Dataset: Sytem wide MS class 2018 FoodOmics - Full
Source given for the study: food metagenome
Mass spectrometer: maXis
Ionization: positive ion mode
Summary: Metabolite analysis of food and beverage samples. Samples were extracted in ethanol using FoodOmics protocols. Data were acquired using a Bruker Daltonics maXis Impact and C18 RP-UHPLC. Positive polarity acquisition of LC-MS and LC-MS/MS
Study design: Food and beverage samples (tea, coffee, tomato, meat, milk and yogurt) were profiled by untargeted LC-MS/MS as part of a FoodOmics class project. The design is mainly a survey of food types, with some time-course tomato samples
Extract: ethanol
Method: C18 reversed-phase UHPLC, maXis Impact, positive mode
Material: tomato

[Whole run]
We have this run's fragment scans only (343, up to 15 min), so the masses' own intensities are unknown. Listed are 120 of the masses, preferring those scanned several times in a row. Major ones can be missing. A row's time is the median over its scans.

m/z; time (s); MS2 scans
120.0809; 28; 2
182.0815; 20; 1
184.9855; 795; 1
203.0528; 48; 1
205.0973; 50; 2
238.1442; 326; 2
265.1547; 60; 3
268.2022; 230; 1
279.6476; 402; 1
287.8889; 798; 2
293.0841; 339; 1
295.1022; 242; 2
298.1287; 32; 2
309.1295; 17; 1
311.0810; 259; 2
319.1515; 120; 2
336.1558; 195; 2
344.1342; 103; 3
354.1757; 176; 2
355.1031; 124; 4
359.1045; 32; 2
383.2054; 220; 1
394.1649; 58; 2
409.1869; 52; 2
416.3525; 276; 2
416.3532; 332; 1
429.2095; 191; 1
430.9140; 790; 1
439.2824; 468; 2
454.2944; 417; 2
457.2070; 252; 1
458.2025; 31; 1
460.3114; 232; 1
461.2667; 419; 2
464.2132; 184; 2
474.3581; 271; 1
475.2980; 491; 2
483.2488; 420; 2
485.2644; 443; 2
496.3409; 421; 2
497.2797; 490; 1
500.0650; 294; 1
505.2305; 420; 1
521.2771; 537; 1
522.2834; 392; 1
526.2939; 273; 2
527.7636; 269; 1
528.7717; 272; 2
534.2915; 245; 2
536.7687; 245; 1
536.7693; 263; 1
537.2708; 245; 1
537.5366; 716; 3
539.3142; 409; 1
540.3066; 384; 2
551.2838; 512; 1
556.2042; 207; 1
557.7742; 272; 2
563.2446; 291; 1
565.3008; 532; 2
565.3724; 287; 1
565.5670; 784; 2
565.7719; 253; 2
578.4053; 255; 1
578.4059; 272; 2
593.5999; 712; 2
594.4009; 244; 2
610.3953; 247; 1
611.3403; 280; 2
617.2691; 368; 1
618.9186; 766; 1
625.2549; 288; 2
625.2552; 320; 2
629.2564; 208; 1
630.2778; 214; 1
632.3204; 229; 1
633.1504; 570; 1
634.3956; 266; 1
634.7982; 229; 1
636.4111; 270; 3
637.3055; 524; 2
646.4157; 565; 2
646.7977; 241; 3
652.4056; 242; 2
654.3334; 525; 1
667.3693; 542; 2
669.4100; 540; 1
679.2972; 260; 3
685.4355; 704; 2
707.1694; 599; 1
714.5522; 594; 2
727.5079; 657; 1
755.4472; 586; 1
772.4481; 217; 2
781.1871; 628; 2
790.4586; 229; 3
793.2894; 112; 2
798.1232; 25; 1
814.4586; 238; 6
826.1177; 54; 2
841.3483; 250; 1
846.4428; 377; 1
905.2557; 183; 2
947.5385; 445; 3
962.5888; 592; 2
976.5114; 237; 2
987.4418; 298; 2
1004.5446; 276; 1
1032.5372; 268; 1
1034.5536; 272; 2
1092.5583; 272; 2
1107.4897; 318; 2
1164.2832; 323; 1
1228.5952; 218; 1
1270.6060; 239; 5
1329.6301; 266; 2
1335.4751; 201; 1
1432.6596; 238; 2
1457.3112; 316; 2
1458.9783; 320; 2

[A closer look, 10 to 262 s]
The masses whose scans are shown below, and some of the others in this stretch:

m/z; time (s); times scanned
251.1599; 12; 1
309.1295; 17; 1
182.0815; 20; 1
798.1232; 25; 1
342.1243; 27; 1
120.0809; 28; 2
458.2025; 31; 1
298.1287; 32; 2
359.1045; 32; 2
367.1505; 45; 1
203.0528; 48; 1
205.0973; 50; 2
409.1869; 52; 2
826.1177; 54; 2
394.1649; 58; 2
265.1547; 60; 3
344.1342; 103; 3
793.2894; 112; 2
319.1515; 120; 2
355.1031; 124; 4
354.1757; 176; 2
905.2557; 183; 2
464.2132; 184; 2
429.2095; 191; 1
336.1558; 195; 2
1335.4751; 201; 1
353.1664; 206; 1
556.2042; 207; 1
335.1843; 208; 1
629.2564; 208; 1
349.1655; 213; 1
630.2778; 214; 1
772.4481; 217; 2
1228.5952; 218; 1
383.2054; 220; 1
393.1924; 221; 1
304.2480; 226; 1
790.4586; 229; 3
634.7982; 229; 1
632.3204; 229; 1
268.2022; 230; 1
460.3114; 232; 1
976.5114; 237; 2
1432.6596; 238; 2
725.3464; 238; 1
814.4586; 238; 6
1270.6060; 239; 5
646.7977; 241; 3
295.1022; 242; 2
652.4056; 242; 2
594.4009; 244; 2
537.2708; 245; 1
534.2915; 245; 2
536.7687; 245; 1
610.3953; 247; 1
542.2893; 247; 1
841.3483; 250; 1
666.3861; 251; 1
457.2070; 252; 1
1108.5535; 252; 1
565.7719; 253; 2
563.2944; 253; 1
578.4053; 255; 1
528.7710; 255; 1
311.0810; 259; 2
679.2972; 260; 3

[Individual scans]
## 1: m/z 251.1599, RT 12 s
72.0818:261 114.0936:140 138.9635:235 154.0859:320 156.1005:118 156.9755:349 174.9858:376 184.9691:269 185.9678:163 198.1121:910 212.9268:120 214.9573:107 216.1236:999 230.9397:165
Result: C10H23N2O5+; most likely C10H22N2O5 as [M+H]+. No structure assigned. A better scan would help confirm this.
Assigned peaks: 216.1236: C10H18NO4+ (loss of H2O + NH3); 198.1121: C10H16NO3+ (loss of 2 H2O + NH3); 154.0859: C8H12NO2+; 72.0818: C4H10N+ (loss of C6H13NO5)
Ranked candidates for C10H22N2O5 [M+H]+: NCCCCNCC(=O)C(O)C(O)C(O)CO (in silico): 0.08; NCCCCNCC1(O)OCC(O)C(O)C1O (in silico): 0.05; NCCCCNC(C=O)C(O)C(O)C(O)CO (in silico): 0.03; none of these: 0.84

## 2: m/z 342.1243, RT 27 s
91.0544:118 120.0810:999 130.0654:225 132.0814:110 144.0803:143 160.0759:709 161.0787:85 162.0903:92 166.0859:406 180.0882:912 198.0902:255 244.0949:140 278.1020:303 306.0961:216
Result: Low-mass fragments fit 144.0803 C10H10N+, 132.0814 C9H10N+, 130.0654 C9H8N+, 120.0810 C8H10N+, 91.0544 C7H7+. No formula scored well. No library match.

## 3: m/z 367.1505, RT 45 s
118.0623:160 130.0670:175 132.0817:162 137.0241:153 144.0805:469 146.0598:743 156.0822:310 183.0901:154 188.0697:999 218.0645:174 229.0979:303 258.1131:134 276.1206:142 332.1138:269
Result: Likely 1-beta-D-Glucopyranosyl-L-tryptophan, NC(Cc1cn(C2OC(CO)C(O)C(O)C2O)c2ccccc12)C(=O)O (C17H22N2O7, [M+H]+).
Assigned peaks: 332.1138: C17H18NO6+ (loss of H2O + NH3); 258.1131: C15H16NO3+ (loss of C2H7NO4); 229.0979: C13H13N2O2+ (loss of C4H10O5); 183.0901: C9H13NO3+•; 146.0598: C9H8NO+; 144.0805: C10H10N+; 137.0241: C7H5O3+; 132.0817: C9H10N+
Ranked candidates for C17H22N2O7 [M+H]+: 1-beta-D-Glucopyranosyl-L-tryptophan, NC(Cc1cn(C2OC(CO)C(O)C(O)C2O)c2ccccc12)C(=O)O: 0.71; Tryptophan 2-C-mannoside, NC(Cc1c(C2OC(CO)C(O)C(O)C2O)[nH]c2ccccc12)C(=O)O: 0.09; none of these: 0.20

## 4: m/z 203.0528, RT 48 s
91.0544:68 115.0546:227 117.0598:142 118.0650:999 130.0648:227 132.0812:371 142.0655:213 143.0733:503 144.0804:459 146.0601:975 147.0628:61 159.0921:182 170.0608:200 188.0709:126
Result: Low-mass fragments fit 142.0655 C10H8N+, 130.0648 C9H8N+, 115.0546 C9H7+, 91.0544 C7H7+. No formula scored well. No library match.

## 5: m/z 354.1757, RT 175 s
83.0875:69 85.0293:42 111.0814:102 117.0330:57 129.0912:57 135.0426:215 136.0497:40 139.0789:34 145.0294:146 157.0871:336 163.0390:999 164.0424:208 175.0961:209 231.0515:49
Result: Low-mass fragments fit 129.0912 C7H13O2+, 111.0814 C7H11O+. No formula scored well. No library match.

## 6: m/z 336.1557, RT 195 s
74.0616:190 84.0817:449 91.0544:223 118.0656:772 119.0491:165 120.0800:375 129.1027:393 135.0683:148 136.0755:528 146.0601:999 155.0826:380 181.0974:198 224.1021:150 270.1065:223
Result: Tentative formulas, best first: C16H22N3O5+ 0.52. If right, neutral C16H21N3O5, [M+H]+. If C16H22N3O5+: assigned ions: 224.1021 C10H14N3O3+, 181.0974 C9H13N2O2+, 146.0601 C9H8NO+, 136.0755 C8H10NO+, 129.1027 C6H13N2O+, 120.0800 C8H10N+, 119.0491 C8H7O+, 118.0656 C8H8N+, 91.0544 C7H7+, 84.0817 C5H10N+. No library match.

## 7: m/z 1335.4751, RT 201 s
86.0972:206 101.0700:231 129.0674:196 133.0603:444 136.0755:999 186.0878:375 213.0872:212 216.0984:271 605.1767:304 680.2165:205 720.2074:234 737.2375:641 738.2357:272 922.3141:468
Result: Low-mass fragments fit 86.0972 C5H12N+. No formula scored well. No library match.

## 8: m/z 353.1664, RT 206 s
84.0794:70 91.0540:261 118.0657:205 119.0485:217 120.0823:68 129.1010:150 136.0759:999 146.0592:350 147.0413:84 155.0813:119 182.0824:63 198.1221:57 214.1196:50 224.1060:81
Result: Low-mass fragments fit 136.0759 C8H10NO+, 118.0657 C8H8N+, 91.0540 C7H7+. No formula scored well. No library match.

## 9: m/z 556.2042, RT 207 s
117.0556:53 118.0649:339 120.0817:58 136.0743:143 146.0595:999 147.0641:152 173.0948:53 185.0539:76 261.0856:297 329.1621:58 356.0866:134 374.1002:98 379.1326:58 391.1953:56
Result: Low-mass fragments fit 120.0817 C8H10N+, 118.0649 C8H8N+, 117.0556 C5H9O3+. No formula scored well. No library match.

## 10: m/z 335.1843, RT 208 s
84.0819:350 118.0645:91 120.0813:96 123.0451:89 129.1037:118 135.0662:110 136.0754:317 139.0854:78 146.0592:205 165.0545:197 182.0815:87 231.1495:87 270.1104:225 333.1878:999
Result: Low-mass fragments fit 120.0813 C8H10N+, 118.0645 C8H8N+. No formula scored well. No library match.

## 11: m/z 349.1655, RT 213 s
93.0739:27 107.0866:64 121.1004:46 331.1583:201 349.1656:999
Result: Best ion formula, uncertain: C19H25O6+.

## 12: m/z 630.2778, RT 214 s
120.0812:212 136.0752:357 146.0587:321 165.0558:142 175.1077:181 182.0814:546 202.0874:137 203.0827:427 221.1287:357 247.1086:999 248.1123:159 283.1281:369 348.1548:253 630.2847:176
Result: Best ion formula, uncertain: C30H40N5O10+.
Assigned peaks: 630.2847: C30H40N5O10+ precursor; 348.1548: C17H22N3O5+; 283.1281: C13H19N2O5+; 247.1086: C13H15N2O3+; 221.1287: C12H17N2O2+; 203.0827: C11H11N2O2+; 202.0874: C12H12NO2+; 182.0814: C9H12NO3+; 175.1077: C7H15N2O3+; 146.0587: C7H6N4+•; 136.0752: C8H10NO+; 120.0812: C8H10N+

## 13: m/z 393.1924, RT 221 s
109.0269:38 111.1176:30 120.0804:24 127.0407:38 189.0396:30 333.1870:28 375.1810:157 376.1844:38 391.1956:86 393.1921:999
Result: Mass differences fit H2O to 375.1810. Low-mass fragments fit 120.0804 C8H10N+, 111.1176 C8H15+. No formula scored well. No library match.

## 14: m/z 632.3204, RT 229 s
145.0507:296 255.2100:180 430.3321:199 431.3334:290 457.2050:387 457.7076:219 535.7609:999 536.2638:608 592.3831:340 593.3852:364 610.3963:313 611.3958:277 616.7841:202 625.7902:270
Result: No formula scored well. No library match.

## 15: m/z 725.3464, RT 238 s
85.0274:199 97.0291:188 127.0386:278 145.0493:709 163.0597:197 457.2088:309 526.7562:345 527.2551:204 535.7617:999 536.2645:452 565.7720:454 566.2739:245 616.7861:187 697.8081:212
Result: Low-mass fragments fit 97.0291 C5H5O2+. No formula scored well. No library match.

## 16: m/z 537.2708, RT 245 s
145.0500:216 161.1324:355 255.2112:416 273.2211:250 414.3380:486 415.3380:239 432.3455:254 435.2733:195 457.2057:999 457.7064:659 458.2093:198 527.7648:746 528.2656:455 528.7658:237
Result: Best ion formula, uncertain: C28H41O10+. Much of the strong signal is not assigned to this ion.

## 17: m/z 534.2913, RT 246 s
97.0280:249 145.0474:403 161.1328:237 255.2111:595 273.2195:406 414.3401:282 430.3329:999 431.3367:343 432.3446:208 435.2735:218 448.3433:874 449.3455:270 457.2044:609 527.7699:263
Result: Low-mass fragments fit 161.1328 C12H17+. No formula scored well. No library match.

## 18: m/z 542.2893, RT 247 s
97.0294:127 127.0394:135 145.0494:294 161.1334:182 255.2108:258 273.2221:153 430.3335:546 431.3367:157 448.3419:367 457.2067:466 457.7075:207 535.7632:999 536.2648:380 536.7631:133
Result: Low-mass fragments fit 161.1334 C12H17+, 127.0394 C6H7O3+. No formula scored well. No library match.

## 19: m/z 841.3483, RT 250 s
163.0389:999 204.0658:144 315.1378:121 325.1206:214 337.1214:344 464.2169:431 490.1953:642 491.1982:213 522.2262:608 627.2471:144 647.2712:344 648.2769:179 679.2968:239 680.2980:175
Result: C41H53N4O15+; most likely C41H52N4O15 as [M+H]+. No structure assigned.
Assigned peaks: 680.2980: C39H42N3O8+; 648.2769: C31H42N3O12+ (loss of C10H11NO3); 464.2169: C26H30N3O5+; 325.1206: C21H15N3O+•; 315.1378: C22H19O2+; 204.0658: C11H10NO3+; 163.0389: C9H7O3+
Ranked candidates for C41H52N4O15 [M+H]+: COC(=O)C1C(=O)c2c([nH]c(Cc3[nH]c(C=O)c(C)c3CCOC3OC(CO)C(O)C(O)C3O)c2C)C1c1[nH]c(CC2NC(=O)C(C(O)CO)=C2C)c(C)c1CCC(=O)O: 0.28; none of these: 0.72

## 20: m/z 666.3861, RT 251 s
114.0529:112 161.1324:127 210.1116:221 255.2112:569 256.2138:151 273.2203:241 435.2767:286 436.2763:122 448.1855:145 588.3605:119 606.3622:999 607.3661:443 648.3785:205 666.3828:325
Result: Best ion formula, uncertain: C35H56NO11+.
Assigned peaks: 666.3828: C35H56NO11+ precursor; 606.3622: C33H52NO9+ (loss of C2H4O2); 435.2767: C25H39O6+; 273.2203: C19H29O+; 255.2112: C19H27+; 210.1116: C11H16NO3+; 161.1324: C12H17+
Ranked candidates for C35H55NO11 [M+H]+: CC(=O)OC1CC(C(=O)O)CNC12OC1CC3C4CCC5CC(OC6OC(CO)C(O)C(O)C6O)CCC5(C)C4CCC3(C)C1C2C (in silico): 0.11; none of these: 0.89

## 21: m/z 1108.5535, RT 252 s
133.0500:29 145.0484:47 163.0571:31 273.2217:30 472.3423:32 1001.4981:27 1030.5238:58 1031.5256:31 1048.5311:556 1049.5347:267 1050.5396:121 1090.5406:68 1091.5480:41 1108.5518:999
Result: [M+H]+ of C52H85NO24; a weak lead is CC(=O)OC1C(C)CNC2C(C)C3C(CC4C5CCC6CC(OC7OC(CO)C(OC8OC(CO)C(O)C(OC9OCC(O)C(O)C9O)C8OC8OC(CO)C(O)C(O)C8O)C(O)C7O)CCC6(C)C5CCC43C)OC21O or something close to it. A better scan would help confirm this.
Assigned peaks: 1108.5518: C52H86NO24+ precursor; 1090.5406: C52H84NO23+ (loss of H2O); 1048.5311: C50H82NO22+ (loss of C2H4O2); 1031.5256: C47H83O24+ (loss of C5H3N); 1030.5238: C50H80NO21+ (loss of C2H6O3); 1001.4981: C49H77O21+ (loss of C3H9NO3); 472.3423: C29H46NO4+; 273.2217: C19H29O+; 133.0500: C5H9O4+
Ranked candidates for C52H85NO24 [M+H]+: CC(=O)OC1C(C)CNC2C(C)C3C(CC4C5CCC6CC(OC7OC(CO)C(OC8OC(CO)C(O)C(OC9OCC(O)C(O)C9O)C8OC8OC(CO)C(O)C(O)C8O)C(O)C7O)CCC6(C)C5CCC43C)OC21O: 0.14; CC(=O)OC1CC(CO)CNC12OC1CC3C4CCC5CC(OC6OC(CO)C(OC7OC(CO)C(O)C(OC8OCC(O)C(O)C8O)C7OC7OC(CO)C(O)C(O)C7O)C(O)C6O)CCC5(C)C4CCC3(C)C1C2C (in silico): 0.04; none of these: 0.82

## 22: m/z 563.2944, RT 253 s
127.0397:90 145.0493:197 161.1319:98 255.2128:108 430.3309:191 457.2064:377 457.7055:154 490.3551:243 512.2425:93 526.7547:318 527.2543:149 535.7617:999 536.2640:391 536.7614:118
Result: Low-mass fragments fit 161.1319 C12H17+, 127.0397 C6H7O3+. No formula scored well. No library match.

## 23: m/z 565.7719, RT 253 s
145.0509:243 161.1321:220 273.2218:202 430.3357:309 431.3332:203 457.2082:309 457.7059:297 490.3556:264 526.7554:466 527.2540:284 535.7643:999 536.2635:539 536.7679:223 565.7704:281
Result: Low-mass fragments fit 161.1321 C12H17+. No formula scored well. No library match.

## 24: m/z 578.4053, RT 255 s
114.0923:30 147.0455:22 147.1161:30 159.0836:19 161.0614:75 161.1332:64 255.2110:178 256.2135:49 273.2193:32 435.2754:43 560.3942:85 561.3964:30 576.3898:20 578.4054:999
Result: [M+H]+ of C33H55NO7; a weak lead is CC1CCC2(NC1)OC1CC3C4CCC5CC(OC6OC(CO)C(O)C(O)C6O)CCC5(C)C4CCC3(C)C1C2C or something close to it.
Assigned peaks: 578.4054: C33H56NO7+ precursor; 560.3942: C33H54NO6+ (loss of H2O); 435.2754: C25H39O6+ (loss of C8H17NO); 255.2110: C19H27+; 161.1332: C12H17+; 147.1161: C11H15+; 114.0923: C6H12NO+

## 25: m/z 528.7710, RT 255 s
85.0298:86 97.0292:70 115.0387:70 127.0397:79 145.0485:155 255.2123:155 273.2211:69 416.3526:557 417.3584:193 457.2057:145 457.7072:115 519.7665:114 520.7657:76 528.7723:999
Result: Low-mass fragments fit 127.0397 C6H7O3+, 115.0387 C5H7O3+, 97.0292 C5H5O2+. No formula scored well. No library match.

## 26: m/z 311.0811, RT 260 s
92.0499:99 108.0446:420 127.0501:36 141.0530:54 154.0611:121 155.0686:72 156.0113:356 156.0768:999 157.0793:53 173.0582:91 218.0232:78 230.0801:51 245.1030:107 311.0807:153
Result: Likely Sulfadimethoxine, COc1cc(NS(=O)(=O)c2ccc(N)cc2)nc(OC)n1 (C12H14N4O4S, [M+H]+).
Assigned peaks: 311.0807: C12H15N4O4S+ precursor; 245.1030: C12H13N4O2+ (loss of H2O2S); 218.0232: C6H8N3O4S+ (loss of C6H7N); 156.0768: C6H10N3O2+ (loss of C6H5NO2S); 156.0113: C6H6NO2S+ (loss of C6H9N3O2); 154.0611: C6H8N3O2+ (loss of C6H7NO2S); 108.0446: C6H6NO+; 92.0499: C6H6N+
Ranked candidates for C12H14N4O4S [M+H]+: Sulfadimethoxine, COc1cc(NS(=O)(=O)c2ccc(N)cc2)nc(OC)n1: 0.79; sulphamoprine, COc1cc(OC)nc(NS(=O)(=O)c2ccc(N)cc2)n1: 0.09; Sulfadoxine, COc1ncnc(NS(=O)(=O)c2ccc(N)cc2)c1OC: 0.05; none of these: 0.07

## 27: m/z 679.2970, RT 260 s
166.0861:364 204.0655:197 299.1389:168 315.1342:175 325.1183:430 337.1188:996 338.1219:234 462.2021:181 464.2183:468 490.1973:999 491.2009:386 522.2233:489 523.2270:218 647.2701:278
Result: [M+H]+ of C35H42N4O10; best candidate, uncertain: Hv-NCC-1, COC(=O)C1C(=O)c2c([nH]c(Cc3[nH]c(C=O)c(C)c3CCO)c2C)C1c1[nH]c(CC2NC(=O)C(C(O)CO)=C2C)c(C)c1CCC(=O)O. Class: Tetrapyrroles and derivatives.
Assigned peaks: 647.2701: C34H39N4O9+ (loss of CH4O); 522.2233: C28H32N3O7+ (loss of C7H11NO3); 490.1973: C27H28N3O6+ (loss of C8H15NO4); 464.2183: C26H30N3O5+; 462.2021: C26H28N3O5+; 337.1188: C19H17N2O4+; 325.1183: C18H17N2O4+; 315.1342: C17H19N2O4+; 299.1389: C17H19N2O3+; 204.0655: C11H10NO3+; 166.0861: C9H12NO2+
Ranked candidates for C35H42N4O10 [M+H]+: Hv-NCC-1, COC(=O)C1C(=O)c2c([nH]c(Cc3[nH]c(C=O)c(C)c3CCO)c2C)C1c1[nH]c(CC2NC(=O)C(C(O)CO)=C2C)c(C)c1CCC(=O)O: 0.69; none of these: 0.31

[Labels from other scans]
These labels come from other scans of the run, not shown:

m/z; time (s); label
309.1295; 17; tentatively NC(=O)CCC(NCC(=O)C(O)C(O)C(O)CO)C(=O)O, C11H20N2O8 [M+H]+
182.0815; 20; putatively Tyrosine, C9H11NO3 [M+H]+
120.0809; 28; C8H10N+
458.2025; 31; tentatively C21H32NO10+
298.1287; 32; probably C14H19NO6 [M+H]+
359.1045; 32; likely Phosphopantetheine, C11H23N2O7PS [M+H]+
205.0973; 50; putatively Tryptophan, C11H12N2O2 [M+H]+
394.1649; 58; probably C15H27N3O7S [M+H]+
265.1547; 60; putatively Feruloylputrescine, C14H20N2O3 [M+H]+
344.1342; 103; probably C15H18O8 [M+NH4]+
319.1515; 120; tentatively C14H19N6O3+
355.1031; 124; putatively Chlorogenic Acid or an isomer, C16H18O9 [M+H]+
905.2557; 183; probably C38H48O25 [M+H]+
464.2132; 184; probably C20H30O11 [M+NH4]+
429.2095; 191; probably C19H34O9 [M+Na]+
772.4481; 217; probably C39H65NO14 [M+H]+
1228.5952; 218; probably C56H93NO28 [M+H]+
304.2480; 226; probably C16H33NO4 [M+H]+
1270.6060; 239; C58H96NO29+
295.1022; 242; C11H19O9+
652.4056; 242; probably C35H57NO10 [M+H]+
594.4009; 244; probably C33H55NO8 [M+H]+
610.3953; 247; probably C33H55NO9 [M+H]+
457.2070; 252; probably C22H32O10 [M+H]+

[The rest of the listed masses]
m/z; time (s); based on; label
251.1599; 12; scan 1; probably C10H22N2O5 [M+H]+
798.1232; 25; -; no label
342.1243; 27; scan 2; no label
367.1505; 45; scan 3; likely 1-beta-D-Glucopyranosyl-L-tryptophan, C17H22N2O7 [M+H]+
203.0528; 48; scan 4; no label
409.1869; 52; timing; probably [2M+H]+ of the molecule that gives 205.0973 (putatively Tryptophan)
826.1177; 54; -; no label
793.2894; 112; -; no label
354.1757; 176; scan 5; no label
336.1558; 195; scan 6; no label
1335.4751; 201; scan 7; no label
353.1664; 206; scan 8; no label
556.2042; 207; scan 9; no label
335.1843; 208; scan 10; no label
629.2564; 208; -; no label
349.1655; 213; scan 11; tentatively C19H25O6+
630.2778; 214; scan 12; tentatively C30H40N5O10+
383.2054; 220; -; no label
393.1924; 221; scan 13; no label
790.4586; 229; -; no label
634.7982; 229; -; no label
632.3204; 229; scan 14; no label
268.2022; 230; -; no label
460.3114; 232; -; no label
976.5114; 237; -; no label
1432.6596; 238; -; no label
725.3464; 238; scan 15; no label
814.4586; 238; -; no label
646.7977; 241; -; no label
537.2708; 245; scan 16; tentatively C28H41O10+ (the spectrum may be mixed)
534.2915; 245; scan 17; no label
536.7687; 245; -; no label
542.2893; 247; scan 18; no label
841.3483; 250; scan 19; probably C41H52N4O15 [M+H]+
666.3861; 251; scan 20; tentatively C35H56NO11+
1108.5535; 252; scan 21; tentatively CC(=O)OC1C(C)CNC2C(C)C3C(CC4C5CCC6CC(OC7OC(CO)C(OC8OC(CO)C(O)C(OC9OCC(O)C(O)C9O)C8OC8OC(CO)C(O)C(O)C8O)C(O)C7O)CCC6(C)C5CCC43C)OC21O or an isomer, C52H85NO24 [M+H]+
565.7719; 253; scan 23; no label
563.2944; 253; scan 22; no label
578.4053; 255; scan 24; tentatively CC1CCC2(NC1)OC1CC3C4CCC5CC(OC6OC(CO)C(O)C(O)C6O)CCC5(C)C4CCC3(C)C1C2C or an isomer, C33H55NO7 [M+H]+
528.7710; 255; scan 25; no label
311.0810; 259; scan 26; likely Sulfadimethoxine, C12H14N4O4S [M+H]+, often an added standard
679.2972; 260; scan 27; tentatively Hv-NCC-1, C35H42N4O10 [M+H]+

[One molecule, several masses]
- At 50 s, 2 masses probably come from one molecule, putatively Tryptophan (C11H12N2O2): 205.0973 [M+H]+ and 409.1869 [2M+H]+.